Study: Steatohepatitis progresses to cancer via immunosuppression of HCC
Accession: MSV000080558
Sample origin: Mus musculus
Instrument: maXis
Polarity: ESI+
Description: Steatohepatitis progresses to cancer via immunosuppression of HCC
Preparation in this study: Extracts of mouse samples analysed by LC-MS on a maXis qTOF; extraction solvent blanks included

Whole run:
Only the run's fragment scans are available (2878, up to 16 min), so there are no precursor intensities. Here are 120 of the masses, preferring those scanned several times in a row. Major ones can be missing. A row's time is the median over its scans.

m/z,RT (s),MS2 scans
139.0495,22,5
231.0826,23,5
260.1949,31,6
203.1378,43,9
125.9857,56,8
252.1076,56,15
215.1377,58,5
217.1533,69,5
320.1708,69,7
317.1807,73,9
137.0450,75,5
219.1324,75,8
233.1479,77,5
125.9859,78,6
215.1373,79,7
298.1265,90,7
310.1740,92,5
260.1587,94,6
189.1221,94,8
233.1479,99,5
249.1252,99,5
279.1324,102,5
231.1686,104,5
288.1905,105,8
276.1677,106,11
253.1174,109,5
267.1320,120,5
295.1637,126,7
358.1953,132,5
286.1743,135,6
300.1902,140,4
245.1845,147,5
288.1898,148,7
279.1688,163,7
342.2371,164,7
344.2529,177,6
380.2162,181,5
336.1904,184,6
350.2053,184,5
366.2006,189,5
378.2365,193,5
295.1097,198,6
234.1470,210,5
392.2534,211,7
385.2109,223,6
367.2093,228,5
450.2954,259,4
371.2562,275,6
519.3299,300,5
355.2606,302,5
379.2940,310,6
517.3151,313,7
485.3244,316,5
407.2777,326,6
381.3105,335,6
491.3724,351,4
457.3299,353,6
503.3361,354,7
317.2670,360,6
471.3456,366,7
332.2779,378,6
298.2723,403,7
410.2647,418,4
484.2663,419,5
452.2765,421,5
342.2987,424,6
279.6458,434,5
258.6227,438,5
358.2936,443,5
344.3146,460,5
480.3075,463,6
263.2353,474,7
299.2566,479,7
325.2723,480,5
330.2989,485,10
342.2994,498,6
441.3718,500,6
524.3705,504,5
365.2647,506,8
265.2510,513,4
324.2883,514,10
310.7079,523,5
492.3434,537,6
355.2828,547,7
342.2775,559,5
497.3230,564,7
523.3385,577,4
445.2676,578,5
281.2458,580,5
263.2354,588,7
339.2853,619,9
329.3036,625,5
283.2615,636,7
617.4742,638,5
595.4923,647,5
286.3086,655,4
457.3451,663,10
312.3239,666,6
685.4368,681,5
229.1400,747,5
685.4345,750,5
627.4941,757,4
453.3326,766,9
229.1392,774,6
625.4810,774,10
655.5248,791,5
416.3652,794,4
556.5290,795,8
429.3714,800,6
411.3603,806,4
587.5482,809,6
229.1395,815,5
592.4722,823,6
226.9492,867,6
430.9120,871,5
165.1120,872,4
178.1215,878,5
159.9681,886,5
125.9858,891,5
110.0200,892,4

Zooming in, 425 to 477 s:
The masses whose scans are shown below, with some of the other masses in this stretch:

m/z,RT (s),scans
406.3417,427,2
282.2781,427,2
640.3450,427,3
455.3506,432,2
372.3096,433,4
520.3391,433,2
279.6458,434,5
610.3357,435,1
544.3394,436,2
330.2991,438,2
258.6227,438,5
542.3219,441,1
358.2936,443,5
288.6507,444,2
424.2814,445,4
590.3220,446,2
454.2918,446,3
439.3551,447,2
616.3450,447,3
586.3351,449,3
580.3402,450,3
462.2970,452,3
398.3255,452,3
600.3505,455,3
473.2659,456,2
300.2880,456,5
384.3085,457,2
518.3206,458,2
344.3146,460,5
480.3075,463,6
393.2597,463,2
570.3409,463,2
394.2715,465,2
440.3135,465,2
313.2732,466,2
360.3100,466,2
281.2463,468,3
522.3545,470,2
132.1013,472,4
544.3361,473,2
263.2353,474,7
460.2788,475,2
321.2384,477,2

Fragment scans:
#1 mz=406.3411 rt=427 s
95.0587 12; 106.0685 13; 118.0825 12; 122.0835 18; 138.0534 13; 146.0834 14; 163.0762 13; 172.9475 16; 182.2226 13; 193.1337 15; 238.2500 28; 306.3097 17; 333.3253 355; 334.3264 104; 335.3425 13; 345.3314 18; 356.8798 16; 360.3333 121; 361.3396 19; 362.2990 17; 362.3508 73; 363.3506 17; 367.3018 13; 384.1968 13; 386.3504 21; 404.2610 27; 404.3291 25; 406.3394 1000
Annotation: C24H44N3O2+; most likely C24H43N3O2 as [M+H]+. No structure assigned. Likely class: Carboxylic acids and derivatives.
Peak assignments:
- m/z 193.1337 C11H17N2O+
- m/z 238.2500 C16H32N+
- m/z 333.3253 C22H41N2+ loss of C2H3NO2
- m/z 360.3333 C23H42N3+ loss of CH2O2
- m/z 362.3508 C23H44N3+ loss of CO2
- m/z 406.3394 precursor

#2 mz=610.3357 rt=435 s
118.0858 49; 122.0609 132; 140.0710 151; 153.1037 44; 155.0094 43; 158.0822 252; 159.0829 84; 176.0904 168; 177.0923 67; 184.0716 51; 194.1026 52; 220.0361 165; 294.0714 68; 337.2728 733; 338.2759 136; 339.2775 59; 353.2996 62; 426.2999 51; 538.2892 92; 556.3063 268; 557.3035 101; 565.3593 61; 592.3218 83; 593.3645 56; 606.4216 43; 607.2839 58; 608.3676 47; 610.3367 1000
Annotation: Tentative composition C28H53NO11P+.
Peak assignments:
- m/z 118.0858 C5H12NO2+
- m/z 140.0710 C7H10NO2+
- m/z 155.0094 C3H8O5P+
- m/z 176.0904 C7H14NO4+
- m/z 184.0716 C5H15NO4P+
- m/z 194.1026 C7H16NO5+
- m/z 220.0361 C7H11NO5P+
- m/z 294.0714 C10H17NO7P+
- m/z 337.2728 C21H37O3+
- m/z 426.2999 C27H40NO3+
- m/z 538.2892 C28H45NO7P+
- m/z 557.3035 C25H50O11P+ loss of C3H3N
- m/z 592.3218 C28H51NO10P+ loss of H2O
- m/z 610.3367 precursor

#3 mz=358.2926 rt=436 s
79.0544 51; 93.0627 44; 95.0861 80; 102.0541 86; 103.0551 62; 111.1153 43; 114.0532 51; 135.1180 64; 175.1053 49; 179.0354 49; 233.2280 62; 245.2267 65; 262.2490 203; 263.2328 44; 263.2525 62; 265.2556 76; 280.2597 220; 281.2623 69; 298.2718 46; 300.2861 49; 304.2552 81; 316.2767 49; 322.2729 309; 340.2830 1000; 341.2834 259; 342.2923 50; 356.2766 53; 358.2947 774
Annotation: Ion formula C20H40NO4+; adduct and structure open.
Peak assignments:
- m/z 79.0544 C6H7+
- m/z 95.0861 C7H11+
- m/z 102.0541 C4H8NO2+
- m/z 111.1153 C8H15+
- m/z 114.0532 C5H8NO2+
- m/z 245.2267 C18H29+
- m/z 280.2597 C18H34NO+ loss of C2H6O3
- m/z 298.2718 C18H36NO2+ loss of C2H4O2
- m/z 300.2861 C18H38NO2+ loss of C2H2O2
- m/z 322.2729 C20H36NO2+ loss of 2 H2O
- m/z 340.2830 C20H38NO3+ loss of H2O
- m/z 358.2947 precursor

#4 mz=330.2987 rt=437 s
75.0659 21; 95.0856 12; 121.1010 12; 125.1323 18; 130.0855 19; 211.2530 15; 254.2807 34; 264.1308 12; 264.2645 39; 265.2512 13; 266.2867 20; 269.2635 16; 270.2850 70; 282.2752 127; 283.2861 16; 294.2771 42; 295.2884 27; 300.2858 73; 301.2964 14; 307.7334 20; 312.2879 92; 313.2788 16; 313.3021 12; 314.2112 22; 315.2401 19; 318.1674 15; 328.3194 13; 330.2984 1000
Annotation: Ion formula C19H40NO3+; adduct and structure open.
Peak assignments:
- m/z 95.0856 C7H11+
- m/z 121.1010 C9H13+
- m/z 125.1323 C9H17+
- m/z 130.0855 C6H12NO2+
- m/z 254.2807 C17H36N+ loss of C2H4O3
- m/z 265.2512 C18H33O+
- m/z 282.2752 C18H36NO+ loss of CH4O2
- m/z 294.2771 C19H36NO+ loss of 2 H2O
- m/z 300.2858 C18H38NO2+ loss of CH2O
- m/z 312.2879 C19H38NO2+ loss of H2O
- m/z 330.2984 precursor

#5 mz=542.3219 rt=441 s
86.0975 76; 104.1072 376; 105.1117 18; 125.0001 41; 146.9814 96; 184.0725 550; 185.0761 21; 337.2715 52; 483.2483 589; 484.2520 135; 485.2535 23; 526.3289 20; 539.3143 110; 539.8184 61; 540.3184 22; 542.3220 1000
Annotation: Ion formula C26H50NNaO7P+; adduct and structure open. Likely class: Glycerophospholipids.
Peak assignments:
- m/z 104.1072 C5H14NO+
- m/z 146.9814 C2H5NaO4P+
- m/z 483.2483 C23H41NaO7P+ loss of C3H9N

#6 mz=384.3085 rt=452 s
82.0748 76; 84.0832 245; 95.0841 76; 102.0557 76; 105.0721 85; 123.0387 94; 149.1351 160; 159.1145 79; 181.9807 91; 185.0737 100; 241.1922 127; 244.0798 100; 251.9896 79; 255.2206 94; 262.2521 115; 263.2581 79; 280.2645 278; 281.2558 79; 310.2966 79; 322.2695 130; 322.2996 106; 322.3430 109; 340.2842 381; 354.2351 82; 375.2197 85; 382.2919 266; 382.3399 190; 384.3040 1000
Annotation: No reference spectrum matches. No formula scored well. Small ions: 102.0557 C4H8NO2+.

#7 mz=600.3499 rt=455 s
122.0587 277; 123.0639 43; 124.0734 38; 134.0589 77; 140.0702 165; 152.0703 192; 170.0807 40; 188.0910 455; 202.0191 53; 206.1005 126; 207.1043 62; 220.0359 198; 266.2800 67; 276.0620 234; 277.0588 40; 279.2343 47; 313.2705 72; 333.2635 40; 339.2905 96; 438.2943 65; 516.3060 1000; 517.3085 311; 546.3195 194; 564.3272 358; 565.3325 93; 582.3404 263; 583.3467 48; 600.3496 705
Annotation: Level 4: C27H54NO11P | [M+H]+.
Peak assignments:
- m/z 122.0587 C7H8NO+
- m/z 134.0589 C8H8NO+
- m/z 140.0702 C7H10NO2+
- m/z 152.0703 C8H10NO2+
- m/z 188.0910 C8H14NO4+
- m/z 206.1005 C8H16NO5+
- m/z 220.0359 C7H11NO5P+
- m/z 313.2705 C19H37O3+
- m/z 333.2635 C18H37O5+
- m/z 438.2943 C21H45NO6P+
- m/z 516.3060 C26H47NO7P+
- m/z 546.3195 C27H49NO8P+ loss of 3 H2O
- m/z 564.3272 C27H51NO9P+ loss of 2 H2O
- m/z 582.3404 C27H53NO10P+ loss of H2O
- m/z 600.3496 precursor

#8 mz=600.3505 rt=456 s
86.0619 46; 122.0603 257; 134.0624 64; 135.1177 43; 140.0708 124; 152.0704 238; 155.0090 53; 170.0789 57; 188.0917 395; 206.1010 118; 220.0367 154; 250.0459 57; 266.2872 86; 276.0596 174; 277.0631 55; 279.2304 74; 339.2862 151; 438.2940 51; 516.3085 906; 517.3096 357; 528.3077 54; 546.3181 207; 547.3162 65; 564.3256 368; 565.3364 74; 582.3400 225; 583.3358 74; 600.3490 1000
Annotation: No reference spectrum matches. Tentative formulas, best first: C34H50NO8+, score 0.68; C29H55NNaO8S+, score 0.31. If right, neutral C34H49NO8, [M+H]+. Assuming C34H50NO8+: fragments: 582.3400 C34H48NO7+, 564.3256 C34H46NO6+, 546.3181 C34H44NO5+, 528.3077 C34H42NO4+, 516.3085 C33H42NO4+, 339.2862 C21H39O3+, 279.2304 C18H31O2+, 206.1010 C8H16NO5+, 188.0917 C8H14NO4+, 170.0789 C8H12NO3+, 152.0704 C8H10NO2+, 140.0708 C7H10NO2+, 122.0603 C7H8NO+. Precursor loses H2O to 582.3400, 2 H2O to 564.3256, 3 H2O to 546.3181.

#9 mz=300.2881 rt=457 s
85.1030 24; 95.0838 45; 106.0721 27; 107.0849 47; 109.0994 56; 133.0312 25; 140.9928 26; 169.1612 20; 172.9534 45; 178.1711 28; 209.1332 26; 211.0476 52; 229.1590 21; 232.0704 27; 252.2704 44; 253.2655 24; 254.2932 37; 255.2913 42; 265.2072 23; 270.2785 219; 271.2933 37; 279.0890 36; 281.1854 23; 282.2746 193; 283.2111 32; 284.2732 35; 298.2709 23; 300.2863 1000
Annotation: Ion formula C18H38NO2+; adduct and structure open.

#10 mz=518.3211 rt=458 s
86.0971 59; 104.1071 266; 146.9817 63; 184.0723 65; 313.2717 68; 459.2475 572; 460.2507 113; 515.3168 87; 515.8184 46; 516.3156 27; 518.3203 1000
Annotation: A weak lead: LPC 16:0, C24H50NO7P, [M+Na]+.
Peak assignments:
- m/z 86.0971 C5H12N+
- m/z 104.1071 C5H14NO+
- m/z 146.9817 C2H5NaO4P+
- m/z 313.2717 C19H37O3+
- m/z 459.2475 C21H41NaO7P+ loss of C3H9N
- m/z 518.3203 precursor

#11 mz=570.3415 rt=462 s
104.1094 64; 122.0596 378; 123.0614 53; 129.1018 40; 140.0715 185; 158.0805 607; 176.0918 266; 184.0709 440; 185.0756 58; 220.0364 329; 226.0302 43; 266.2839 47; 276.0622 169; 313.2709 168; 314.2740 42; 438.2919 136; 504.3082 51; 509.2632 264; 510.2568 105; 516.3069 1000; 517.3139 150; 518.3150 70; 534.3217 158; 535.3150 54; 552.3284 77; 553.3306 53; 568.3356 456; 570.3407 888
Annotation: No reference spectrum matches. No formula scored well. Precursor loses 2 H2O to 534.3217, 3 H2O to 516.3069.

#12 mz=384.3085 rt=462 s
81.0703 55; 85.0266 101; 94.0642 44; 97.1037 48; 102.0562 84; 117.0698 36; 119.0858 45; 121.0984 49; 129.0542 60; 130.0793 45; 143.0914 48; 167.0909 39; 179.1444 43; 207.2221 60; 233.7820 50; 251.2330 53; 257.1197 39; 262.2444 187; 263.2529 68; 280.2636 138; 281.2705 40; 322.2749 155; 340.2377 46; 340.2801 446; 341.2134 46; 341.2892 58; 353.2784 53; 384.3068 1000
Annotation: Tentative composition C22H42NO4+.
Peak assignments:
- m/z 81.0703 C6H9+
- m/z 85.0266 C4H5O2+
- m/z 94.0642 C6H8N+
- m/z 117.0698 C9H9+
- m/z 119.0858 C9H11+
- m/z 129.0542 C6H9O3+
- m/z 280.2636 C18H34NO+
- m/z 322.2749 C20H36NO2+ loss of C2H6O2
- m/z 340.2801 C20H38NO3+ loss of C2H4O
- m/z 384.3068 precursor

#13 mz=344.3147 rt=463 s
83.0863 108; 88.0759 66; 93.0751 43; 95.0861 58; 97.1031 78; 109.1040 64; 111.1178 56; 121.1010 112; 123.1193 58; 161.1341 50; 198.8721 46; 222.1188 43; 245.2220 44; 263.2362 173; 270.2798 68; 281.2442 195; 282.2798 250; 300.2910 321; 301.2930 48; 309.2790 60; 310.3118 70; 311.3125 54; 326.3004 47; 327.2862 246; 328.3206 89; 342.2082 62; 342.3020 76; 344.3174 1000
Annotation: Ion formula C20H42NO3+; adduct and structure open.

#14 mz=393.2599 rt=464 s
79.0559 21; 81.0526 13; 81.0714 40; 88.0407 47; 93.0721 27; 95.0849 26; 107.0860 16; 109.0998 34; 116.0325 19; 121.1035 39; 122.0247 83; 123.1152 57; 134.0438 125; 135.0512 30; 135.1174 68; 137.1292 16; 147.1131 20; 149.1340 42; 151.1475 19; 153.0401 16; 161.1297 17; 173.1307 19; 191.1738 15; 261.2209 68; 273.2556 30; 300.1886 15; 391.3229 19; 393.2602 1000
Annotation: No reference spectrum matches. No formula scored well. Small ions: 151.1475 C11H19+, 135.1174 C10H15+, 116.0325 C4H6NO3+, 107.0860 C8H11+, 95.0849 C7H11+.

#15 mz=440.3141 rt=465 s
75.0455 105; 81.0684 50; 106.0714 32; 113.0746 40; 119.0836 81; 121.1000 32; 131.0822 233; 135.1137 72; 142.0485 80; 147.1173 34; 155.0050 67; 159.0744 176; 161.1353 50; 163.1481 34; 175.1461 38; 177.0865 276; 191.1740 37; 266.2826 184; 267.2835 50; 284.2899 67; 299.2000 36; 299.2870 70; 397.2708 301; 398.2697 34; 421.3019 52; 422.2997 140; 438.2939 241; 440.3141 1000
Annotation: Tentative composition C28H42NO3+.

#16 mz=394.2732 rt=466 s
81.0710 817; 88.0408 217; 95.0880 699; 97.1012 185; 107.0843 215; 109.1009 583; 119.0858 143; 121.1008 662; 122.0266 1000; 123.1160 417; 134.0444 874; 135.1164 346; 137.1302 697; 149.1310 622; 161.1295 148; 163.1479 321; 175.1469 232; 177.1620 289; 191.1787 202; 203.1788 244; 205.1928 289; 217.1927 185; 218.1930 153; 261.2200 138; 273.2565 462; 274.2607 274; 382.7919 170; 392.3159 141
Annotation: C23H40NO2S+; most likely C23H39NO2S as [M+H]+. No structure assigned. A better scan would help confirm this.
Peak assignments:
- m/z 97.1012 C7H13+
- m/z 107.0843 C8H11+
- m/z 109.1009 C8H13+
- m/z 119.0858 C9H11+
- m/z 121.1008 C9H13+
- m/z 122.0266 C3H8NO2S+
- m/z 123.1160 C9H15+
- m/z 135.1164 C10H15+
- m/z 149.1310 C11H17+
- m/z 163.1479 C12H19+
- m/z 175.1469 C13H19+
- m/z 177.1620 C13H21+
- m/z 191.1787 C14H23+
- m/z 203.1788 C15H23+
- m/z 205.1928 C15H25+
- m/z 217.1927 C16H25+
- m/z 218.1930 C12H28NS+
- m/z 261.2200 C18H29O+
- m/z 273.2565 C20H33+
Candidates for C23H39NO2S [M+H]+, with the chance of each:
- S-geranylgeranyl-cysteine, CC(C)=CCCC(C)=CCCC(C)=CCCC(C)=CCSCC(N)C(=O)O 0.08
- CC(C)=CCCC(C)=CCCC(C)=CCCC(C)=CCNC(CS)C(=O)O 0.04
- none of these 0.88

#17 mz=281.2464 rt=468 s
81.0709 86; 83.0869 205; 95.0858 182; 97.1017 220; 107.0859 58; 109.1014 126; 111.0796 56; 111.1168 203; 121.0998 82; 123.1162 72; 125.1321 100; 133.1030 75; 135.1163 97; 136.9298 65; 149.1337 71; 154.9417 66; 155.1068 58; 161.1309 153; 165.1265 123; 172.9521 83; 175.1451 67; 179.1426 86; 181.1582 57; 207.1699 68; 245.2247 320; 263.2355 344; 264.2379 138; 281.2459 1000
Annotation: C18H33O2+; most likely C18H32O2 as [M+H]+. No structure assigned. Likely class: Fatty Acyls.
Peak assignments:
- m/z 95.0858 C7H11+
- m/z 97.1017 C7H13+
- m/z 107.0859 C8H11+
- m/z 109.1014 C8H13+
- m/z 111.0796 C7H11O+
- m/z 111.1168 C8H15+
- m/z 121.0998 C9H13+
- m/z 123.1162 C9H15+
- m/z 125.1321 C9H17+
- m/z 135.1163 C10H15+
- m/z 155.1068 C9H15O2+
- m/z 165.1265 C11H17O+
- m/z 179.1426 C12H19O+
- m/z 181.1582 C12H21O+
- m/z 245.2247 C18H29+ loss of 2 H2O
- m/z 263.2355 C18H31O+ loss of H2O
- m/z 281.2459 precursor

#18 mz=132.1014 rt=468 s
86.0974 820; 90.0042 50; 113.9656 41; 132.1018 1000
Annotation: Tentative composition C6H14NO2+. A better scan would help confirm this.

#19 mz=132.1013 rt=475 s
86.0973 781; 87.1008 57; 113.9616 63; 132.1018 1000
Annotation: Tentatively Leucine, CC(C)CC(N)C(=O)O or a related isomer (C6H13NO2, [M+H]+). Likely class: Carboxylic acids and derivatives.
Peak assignments:
- m/z 86.0973 C5H12N+ loss of CH2O2
- m/z 132.1018 precursor

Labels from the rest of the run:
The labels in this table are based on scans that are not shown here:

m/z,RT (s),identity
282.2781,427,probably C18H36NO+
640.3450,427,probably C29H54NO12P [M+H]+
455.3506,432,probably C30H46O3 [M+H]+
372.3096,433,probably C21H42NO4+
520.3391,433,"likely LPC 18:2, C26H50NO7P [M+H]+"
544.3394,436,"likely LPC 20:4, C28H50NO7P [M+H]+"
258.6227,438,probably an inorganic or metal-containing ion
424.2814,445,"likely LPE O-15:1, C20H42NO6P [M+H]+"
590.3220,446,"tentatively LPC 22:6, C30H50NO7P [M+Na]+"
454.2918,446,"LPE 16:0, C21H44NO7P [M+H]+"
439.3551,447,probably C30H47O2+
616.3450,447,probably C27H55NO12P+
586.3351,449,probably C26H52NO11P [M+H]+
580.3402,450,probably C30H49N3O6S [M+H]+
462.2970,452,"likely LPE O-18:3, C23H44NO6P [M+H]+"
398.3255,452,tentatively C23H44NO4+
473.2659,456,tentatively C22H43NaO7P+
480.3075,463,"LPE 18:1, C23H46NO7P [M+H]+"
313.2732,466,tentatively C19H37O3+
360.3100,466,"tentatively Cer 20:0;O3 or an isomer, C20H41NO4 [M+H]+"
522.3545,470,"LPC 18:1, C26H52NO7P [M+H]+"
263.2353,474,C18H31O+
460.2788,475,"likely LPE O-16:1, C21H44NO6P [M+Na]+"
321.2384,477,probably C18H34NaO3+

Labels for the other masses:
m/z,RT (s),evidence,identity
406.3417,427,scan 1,probably C24H43N3O2 [M+H]+
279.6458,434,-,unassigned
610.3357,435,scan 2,tentatively C28H53NO11P+
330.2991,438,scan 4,C19H40NO3+
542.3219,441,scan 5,C26H50NNaO7P+
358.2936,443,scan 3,C20H40NO4+
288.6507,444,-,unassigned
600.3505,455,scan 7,probably C27H54NO11P [M+H]+
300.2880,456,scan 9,probably C18H38NO2+
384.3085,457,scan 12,tentatively C22H42NO4+
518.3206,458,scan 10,"tentatively LPC 16:0, C24H50NO7P [M+Na]+"
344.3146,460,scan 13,probably C20H42NO3+
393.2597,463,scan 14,unassigned
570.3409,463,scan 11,unassigned
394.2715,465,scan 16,probably C23H39NO2S [M+H]+
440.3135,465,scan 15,tentatively C28H42NO3+
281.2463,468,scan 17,probably C18H32O2 [M+H]+
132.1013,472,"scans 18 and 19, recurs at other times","tentatively Leucine or an isomer, C6H13NO2 [M+H]+ (perhaps background, or a peak's tail)"
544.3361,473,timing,probably [M+Na]+ of the molecule that gives 522.3545 (LPC 18:1)

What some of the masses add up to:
- At 470 s, 2 masses probably come from one molecule, LPC 18:1 (C26H52NO7P): 522.3545 [M+H]+ and 544.3361 [M+Na]+.